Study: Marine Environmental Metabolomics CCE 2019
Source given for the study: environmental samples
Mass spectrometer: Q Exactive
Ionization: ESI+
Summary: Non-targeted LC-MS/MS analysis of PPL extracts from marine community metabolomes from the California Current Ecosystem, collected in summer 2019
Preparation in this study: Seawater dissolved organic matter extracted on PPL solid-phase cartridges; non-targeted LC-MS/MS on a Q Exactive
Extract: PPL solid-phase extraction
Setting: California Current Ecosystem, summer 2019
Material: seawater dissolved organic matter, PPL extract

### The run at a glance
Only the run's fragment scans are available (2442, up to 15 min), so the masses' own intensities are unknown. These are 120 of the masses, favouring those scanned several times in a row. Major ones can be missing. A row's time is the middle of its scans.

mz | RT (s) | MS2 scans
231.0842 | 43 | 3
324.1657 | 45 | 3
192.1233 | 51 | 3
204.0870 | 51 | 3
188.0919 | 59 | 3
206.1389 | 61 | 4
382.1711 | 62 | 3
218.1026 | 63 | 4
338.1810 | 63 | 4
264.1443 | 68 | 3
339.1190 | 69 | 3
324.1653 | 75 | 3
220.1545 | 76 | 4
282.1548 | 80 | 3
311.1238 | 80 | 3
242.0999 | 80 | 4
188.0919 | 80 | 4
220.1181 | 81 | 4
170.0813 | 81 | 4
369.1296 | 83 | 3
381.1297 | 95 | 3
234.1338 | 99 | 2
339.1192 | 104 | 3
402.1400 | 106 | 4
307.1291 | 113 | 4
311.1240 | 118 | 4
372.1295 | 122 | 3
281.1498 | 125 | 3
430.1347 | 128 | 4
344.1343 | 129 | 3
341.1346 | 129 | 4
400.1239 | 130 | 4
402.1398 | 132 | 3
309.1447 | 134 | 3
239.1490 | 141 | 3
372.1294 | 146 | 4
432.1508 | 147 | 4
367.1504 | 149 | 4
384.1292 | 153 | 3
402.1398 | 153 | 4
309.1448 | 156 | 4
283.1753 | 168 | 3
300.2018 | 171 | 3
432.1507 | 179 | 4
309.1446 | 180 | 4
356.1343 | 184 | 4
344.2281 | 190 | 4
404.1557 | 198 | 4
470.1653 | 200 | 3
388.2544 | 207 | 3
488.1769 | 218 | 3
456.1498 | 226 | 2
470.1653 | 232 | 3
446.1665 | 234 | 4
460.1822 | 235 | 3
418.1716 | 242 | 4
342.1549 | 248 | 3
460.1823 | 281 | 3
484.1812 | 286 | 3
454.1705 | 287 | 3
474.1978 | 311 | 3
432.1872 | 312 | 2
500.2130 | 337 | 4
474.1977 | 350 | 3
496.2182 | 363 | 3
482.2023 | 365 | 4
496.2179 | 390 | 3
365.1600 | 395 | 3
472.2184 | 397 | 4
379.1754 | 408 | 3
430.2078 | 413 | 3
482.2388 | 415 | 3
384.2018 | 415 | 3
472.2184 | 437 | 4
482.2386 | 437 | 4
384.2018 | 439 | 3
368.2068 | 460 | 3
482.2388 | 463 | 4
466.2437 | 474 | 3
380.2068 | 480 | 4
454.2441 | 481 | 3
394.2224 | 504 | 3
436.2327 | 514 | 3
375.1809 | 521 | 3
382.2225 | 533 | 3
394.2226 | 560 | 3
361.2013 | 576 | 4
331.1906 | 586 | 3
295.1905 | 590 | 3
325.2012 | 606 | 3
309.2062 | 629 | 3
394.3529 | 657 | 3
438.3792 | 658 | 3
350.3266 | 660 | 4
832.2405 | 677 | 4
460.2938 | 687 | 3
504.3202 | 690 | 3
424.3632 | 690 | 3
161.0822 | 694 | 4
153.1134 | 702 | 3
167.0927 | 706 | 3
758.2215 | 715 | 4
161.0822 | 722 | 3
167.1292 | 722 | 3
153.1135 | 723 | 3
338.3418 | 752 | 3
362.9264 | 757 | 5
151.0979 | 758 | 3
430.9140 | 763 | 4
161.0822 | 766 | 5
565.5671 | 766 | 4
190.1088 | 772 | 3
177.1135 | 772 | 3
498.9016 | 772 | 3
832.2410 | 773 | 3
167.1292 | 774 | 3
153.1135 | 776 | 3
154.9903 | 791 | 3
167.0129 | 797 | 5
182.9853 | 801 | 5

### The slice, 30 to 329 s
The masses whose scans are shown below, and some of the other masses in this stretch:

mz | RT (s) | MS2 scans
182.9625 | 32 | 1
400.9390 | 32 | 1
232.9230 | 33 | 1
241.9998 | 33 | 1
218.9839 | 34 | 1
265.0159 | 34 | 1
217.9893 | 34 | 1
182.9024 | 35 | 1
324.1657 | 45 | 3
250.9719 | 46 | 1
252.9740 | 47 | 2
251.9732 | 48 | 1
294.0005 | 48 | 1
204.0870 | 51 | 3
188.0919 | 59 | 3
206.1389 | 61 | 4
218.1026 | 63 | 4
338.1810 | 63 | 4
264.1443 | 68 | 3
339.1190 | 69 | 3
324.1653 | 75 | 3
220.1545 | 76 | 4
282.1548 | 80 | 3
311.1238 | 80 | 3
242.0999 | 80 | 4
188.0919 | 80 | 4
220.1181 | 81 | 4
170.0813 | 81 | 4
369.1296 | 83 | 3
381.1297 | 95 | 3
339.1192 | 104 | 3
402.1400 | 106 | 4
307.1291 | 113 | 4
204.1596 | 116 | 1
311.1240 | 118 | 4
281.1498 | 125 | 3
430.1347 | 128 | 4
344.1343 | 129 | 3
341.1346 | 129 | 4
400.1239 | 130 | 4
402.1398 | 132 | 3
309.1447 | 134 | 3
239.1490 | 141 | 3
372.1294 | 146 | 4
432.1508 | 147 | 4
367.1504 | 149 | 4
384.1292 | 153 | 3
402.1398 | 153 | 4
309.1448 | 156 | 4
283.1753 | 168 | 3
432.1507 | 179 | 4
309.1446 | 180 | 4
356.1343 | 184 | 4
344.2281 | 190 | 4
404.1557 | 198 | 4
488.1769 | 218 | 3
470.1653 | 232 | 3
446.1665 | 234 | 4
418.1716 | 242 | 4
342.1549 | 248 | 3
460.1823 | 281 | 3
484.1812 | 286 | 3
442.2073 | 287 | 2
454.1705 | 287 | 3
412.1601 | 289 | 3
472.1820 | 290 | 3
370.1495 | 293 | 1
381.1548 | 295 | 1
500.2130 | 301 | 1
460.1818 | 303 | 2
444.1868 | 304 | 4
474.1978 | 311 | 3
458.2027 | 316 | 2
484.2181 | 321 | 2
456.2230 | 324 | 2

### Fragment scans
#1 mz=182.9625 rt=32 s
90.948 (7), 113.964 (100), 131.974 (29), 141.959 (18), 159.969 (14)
Likely inorganic or metal-containing ion.

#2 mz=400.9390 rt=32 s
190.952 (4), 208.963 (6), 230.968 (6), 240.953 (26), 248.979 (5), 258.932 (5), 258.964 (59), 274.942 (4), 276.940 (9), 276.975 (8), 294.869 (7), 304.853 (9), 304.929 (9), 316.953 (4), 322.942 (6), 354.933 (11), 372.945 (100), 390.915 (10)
Likely inorganic or metal-containing ion.

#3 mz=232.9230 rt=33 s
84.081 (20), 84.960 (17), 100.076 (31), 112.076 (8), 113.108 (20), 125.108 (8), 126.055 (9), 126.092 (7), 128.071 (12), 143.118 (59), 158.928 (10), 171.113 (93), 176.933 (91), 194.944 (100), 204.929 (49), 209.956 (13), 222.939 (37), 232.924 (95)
Likely inorganic or metal-containing ion. This scan alone may not settle the call.

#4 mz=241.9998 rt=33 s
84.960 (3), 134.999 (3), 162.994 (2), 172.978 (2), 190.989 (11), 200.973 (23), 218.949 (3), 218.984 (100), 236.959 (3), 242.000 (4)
Likely inorganic or metal-containing ion.

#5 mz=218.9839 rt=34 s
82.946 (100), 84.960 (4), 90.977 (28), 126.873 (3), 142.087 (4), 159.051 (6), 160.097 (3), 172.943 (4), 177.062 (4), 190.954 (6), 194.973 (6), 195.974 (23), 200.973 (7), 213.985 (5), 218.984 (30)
Likely inorganic or metal-containing ion.

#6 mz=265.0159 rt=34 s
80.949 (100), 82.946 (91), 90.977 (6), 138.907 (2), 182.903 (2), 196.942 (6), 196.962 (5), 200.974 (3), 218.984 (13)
Likely inorganic or metal-containing ion.

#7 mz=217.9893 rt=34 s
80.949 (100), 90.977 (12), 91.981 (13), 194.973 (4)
Likely inorganic or metal-containing ion.

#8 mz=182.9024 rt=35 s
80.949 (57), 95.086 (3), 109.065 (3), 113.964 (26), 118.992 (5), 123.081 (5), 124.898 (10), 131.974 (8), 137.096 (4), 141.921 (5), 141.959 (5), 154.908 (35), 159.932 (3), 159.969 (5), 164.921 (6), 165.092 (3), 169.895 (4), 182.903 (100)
Likely inorganic or metal-containing ion. This scan alone may not settle the call.

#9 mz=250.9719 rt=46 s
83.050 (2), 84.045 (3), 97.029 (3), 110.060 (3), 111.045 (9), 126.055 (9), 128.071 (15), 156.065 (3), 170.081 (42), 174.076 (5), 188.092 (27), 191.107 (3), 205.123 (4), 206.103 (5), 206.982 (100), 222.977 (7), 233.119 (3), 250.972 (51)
Mass differences fit CO2 to 206.982.

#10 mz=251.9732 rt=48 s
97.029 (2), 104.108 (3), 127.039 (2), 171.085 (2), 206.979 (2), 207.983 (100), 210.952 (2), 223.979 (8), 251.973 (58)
Mass differences fit CO2 to 207.983. Tentative formulas, best first: C7H7ClNO5S+ 0.24.

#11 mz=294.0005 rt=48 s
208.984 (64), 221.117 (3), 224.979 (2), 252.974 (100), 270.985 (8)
Likely inorganic or metal-containing ion.

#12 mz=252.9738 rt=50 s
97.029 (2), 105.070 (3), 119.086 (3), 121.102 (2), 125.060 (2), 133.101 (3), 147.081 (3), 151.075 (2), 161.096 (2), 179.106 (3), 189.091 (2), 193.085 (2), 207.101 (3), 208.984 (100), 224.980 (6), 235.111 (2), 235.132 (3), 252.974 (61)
Likely inorganic or metal-containing ion. This scan alone may not settle the call.

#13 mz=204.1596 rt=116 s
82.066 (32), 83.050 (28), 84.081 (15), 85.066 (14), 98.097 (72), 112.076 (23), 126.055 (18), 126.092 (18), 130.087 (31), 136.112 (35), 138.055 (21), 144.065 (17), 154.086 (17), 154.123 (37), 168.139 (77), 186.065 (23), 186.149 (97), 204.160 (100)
Ion C10H22NO3+, likely [M+H]+ of C10H21NO3; structure open.
Fragment ions:
  204.160 = C10H22NO3+ precursor
  186.149 = C10H20NO2+
  168.139 = C10H18NO+
  154.123 = C9H16NO+
  136.112 = C9H14N+
  130.087 = C6H12NO2+
  126.092 = C7H12NO+
  112.076 = C6H10NO+
  98.097 = C6H12N+
  85.066 = C5H9O+
  84.081 = C5H10N+
  83.050 = C5H7O+
  82.066 = C5H8N+

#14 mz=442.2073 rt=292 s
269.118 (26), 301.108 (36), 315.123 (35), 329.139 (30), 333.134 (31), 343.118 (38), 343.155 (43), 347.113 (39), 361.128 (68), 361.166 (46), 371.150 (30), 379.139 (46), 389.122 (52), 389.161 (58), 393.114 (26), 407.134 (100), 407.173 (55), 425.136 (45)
Ion C21H32NO9+, likely [M+NH4]+ of C21H28O9; structure open.

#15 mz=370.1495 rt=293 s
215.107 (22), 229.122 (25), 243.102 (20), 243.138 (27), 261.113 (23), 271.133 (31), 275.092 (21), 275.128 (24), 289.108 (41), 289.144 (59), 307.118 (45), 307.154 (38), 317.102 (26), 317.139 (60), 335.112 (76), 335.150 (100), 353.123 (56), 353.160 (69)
Ion C17H24NO8+, likely [M+NH4]+ of C17H20O8; structure open.

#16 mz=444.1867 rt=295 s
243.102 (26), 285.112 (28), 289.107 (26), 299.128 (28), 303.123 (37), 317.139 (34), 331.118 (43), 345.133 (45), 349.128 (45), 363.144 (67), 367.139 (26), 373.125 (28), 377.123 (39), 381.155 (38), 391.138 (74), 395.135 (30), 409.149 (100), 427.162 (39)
Ion C20H30NO10+, likely [M+NH4]+ of C20H26O10; structure open.
Fragment ions:
  427.162 = C20H27O10+
  395.135 = C19H23O9+
  381.155 = C19H25O8+
  377.123 = C19H21O8+
  367.139 = C18H23O8+
  363.144 = C19H23O7+
  349.128 = C18H21O7+
  331.118 = C18H19O6+
  317.139 = C18H21O5+
  303.123 = C17H19O5+
  299.128 = C18H19O4+
  285.112 = C17H17O4+
  243.102 = C15H15O3+

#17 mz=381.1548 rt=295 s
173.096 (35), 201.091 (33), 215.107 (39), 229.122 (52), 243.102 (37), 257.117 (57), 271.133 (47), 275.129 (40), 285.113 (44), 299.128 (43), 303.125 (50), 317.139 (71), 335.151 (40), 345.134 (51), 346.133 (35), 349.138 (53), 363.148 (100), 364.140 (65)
Mass differences fit 2 H2O to 345.134, CH2O2 to 335.151, CH2O2 + H2O to 317.139, C6H12O6 to 201.091.

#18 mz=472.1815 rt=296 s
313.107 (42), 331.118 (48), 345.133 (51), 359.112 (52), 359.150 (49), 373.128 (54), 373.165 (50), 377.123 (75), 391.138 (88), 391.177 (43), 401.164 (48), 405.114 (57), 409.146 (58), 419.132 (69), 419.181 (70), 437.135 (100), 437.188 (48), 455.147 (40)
Composition C21H30NO11+; not identified further.

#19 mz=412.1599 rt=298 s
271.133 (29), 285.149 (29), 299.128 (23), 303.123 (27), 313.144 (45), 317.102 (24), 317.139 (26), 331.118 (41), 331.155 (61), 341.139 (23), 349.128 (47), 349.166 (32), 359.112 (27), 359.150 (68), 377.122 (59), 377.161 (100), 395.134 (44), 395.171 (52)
Ion C19H26NO9+, likely [M+NH4]+ of C19H22O9; structure open.
Fragment ions:
  349.128 = C18H21O7+
  331.118 = C18H19O6+
  317.139 = C18H21O5+
  317.102 = C17H17O6+
  303.123 = C17H19O5+
  299.128 = C18H19O4+
  285.149 = C18H21O3+
  271.133 = C17H19O3+

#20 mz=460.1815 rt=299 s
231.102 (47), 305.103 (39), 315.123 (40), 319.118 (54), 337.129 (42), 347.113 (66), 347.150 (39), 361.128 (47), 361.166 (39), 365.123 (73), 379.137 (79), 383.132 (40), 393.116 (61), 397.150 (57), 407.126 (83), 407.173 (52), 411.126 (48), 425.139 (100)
Ion C20H30NO11+, likely [M+NH4]+ of C20H26O11; structure open.

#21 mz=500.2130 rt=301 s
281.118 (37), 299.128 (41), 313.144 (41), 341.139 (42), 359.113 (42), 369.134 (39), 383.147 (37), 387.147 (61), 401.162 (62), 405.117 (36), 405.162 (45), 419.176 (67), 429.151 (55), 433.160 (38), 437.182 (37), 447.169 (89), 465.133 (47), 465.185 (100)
Composition C23H34NO11+; not identified further. This scan alone may not settle the call.

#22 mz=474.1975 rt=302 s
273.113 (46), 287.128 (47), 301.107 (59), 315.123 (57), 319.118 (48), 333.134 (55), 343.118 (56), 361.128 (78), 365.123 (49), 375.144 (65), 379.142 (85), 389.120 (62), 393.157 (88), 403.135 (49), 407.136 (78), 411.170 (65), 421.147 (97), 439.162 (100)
Ion C21H32NO11+, likely [M+NH4]+ of C21H28O11; structure open.
Fragment ions:
  439.162 = C21H27O10+
  407.136 = C20H23O9+
  393.157 = C20H25O8+
  379.142 = C19H23O8+
  375.144 = C20H23O7+
  361.128 = C19H21O7+
  333.134 = C18H21O6+
  315.123 = C18H19O5+

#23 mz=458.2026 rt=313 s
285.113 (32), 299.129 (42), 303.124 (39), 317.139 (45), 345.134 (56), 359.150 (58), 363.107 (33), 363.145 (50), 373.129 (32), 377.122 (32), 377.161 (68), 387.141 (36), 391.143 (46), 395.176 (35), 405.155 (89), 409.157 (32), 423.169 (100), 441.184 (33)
Ion C21H32NO10+, likely [M+NH4]+ of C21H28O10; structure open.
Fragment ions:
  405.155 = C21H25O8+
  377.161 = C20H25O7+
  373.129 = C20H21O7+
  363.145 = C19H23O7+
  359.150 = C20H23O6+
  345.134 = C19H21O6+
  317.139 = C18H21O5+
  299.129 = C18H19O4+

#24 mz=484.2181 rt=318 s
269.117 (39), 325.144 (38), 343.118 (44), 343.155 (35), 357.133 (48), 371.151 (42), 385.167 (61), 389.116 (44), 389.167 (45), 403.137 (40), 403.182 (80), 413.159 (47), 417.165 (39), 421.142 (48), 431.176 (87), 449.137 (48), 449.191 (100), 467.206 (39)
Composition C23H34NO10+; not identified further.

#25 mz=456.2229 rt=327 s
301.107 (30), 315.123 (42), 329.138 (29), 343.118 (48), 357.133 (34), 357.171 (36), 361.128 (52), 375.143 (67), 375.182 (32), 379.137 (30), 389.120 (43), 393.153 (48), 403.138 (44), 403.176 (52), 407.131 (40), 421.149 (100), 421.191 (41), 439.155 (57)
Ion C22H34NO9+, likely [M+NH4]+ of C22H30O9; structure open.

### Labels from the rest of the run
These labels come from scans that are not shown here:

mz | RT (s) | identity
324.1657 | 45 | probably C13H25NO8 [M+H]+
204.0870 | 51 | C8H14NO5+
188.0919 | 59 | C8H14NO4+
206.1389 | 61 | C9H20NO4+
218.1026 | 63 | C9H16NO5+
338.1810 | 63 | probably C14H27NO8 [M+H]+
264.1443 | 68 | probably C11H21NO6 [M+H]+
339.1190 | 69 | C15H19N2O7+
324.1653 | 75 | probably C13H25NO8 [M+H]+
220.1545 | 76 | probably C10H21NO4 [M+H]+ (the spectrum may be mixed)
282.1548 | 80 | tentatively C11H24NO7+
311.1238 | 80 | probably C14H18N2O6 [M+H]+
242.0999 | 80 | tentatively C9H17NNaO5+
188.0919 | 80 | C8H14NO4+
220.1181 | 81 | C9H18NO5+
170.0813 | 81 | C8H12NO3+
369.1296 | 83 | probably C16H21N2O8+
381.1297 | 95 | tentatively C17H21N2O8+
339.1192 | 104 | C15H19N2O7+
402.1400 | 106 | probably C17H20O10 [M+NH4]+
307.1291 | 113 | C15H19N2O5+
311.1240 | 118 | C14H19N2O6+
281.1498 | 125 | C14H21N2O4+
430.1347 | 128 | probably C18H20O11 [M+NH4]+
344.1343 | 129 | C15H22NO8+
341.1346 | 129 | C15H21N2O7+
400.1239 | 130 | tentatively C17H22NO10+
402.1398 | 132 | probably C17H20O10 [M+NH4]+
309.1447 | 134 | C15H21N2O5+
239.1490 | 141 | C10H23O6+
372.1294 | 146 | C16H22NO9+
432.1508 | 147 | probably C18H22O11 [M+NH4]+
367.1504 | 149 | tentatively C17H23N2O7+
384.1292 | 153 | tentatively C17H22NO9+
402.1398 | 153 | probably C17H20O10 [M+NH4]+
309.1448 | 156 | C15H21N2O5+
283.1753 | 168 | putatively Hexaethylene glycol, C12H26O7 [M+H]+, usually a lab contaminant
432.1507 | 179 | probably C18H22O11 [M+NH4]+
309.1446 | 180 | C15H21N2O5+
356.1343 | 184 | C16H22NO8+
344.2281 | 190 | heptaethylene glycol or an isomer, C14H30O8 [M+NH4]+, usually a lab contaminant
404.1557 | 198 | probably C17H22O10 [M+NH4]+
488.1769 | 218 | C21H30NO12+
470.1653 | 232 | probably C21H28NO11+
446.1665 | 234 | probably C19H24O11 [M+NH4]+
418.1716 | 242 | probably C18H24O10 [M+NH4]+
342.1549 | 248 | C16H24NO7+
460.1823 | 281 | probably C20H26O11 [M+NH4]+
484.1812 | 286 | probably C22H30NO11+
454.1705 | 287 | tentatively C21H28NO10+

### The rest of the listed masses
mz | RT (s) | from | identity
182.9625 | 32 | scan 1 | probably an inorganic or metal-containing ion
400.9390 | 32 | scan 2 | probably an inorganic or metal-containing ion
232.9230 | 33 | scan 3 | probably an inorganic or metal-containing ion
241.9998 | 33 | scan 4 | probably an inorganic or metal-containing ion
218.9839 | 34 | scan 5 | probably an inorganic or metal-containing ion
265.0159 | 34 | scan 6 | probably an inorganic or metal-containing ion
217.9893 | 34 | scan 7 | probably an inorganic or metal-containing ion
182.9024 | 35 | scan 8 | probably an inorganic or metal-containing ion
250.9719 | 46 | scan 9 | no label
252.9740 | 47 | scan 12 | probably an inorganic or metal-containing ion
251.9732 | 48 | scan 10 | no label
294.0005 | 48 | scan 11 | probably an inorganic or metal-containing ion
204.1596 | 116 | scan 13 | probably C10H21NO3 [M+H]+
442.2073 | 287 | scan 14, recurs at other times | probably C21H28O9 [M+NH4]+ (perhaps background, or a peak's tail)
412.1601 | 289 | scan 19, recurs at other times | probably C19H22O9 [M+NH4]+ (perhaps background, or a peak's tail)
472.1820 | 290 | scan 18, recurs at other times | probably C21H30NO11+ (perhaps background, or a peak's tail)
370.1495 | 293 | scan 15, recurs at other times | probably C17H20O8 [M+NH4]+ (perhaps background, or a peak's tail)
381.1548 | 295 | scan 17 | no label
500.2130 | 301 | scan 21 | probably C23H34NO11+
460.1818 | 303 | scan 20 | probably C20H26O11 [M+NH4]+
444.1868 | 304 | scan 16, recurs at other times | probably C20H26O10 [M+NH4]+ (perhaps background, or a peak's tail)
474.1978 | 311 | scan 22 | probably C21H28O11 [M+NH4]+
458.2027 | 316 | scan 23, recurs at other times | probably C21H28O10 [M+NH4]+ (perhaps background, or a peak's tail)
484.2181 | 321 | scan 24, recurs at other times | probably C23H34NO10+ (perhaps background, or a peak's tail)
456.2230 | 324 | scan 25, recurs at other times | probably C22H30O9 [M+NH4]+ (perhaps background, or a peak's tail)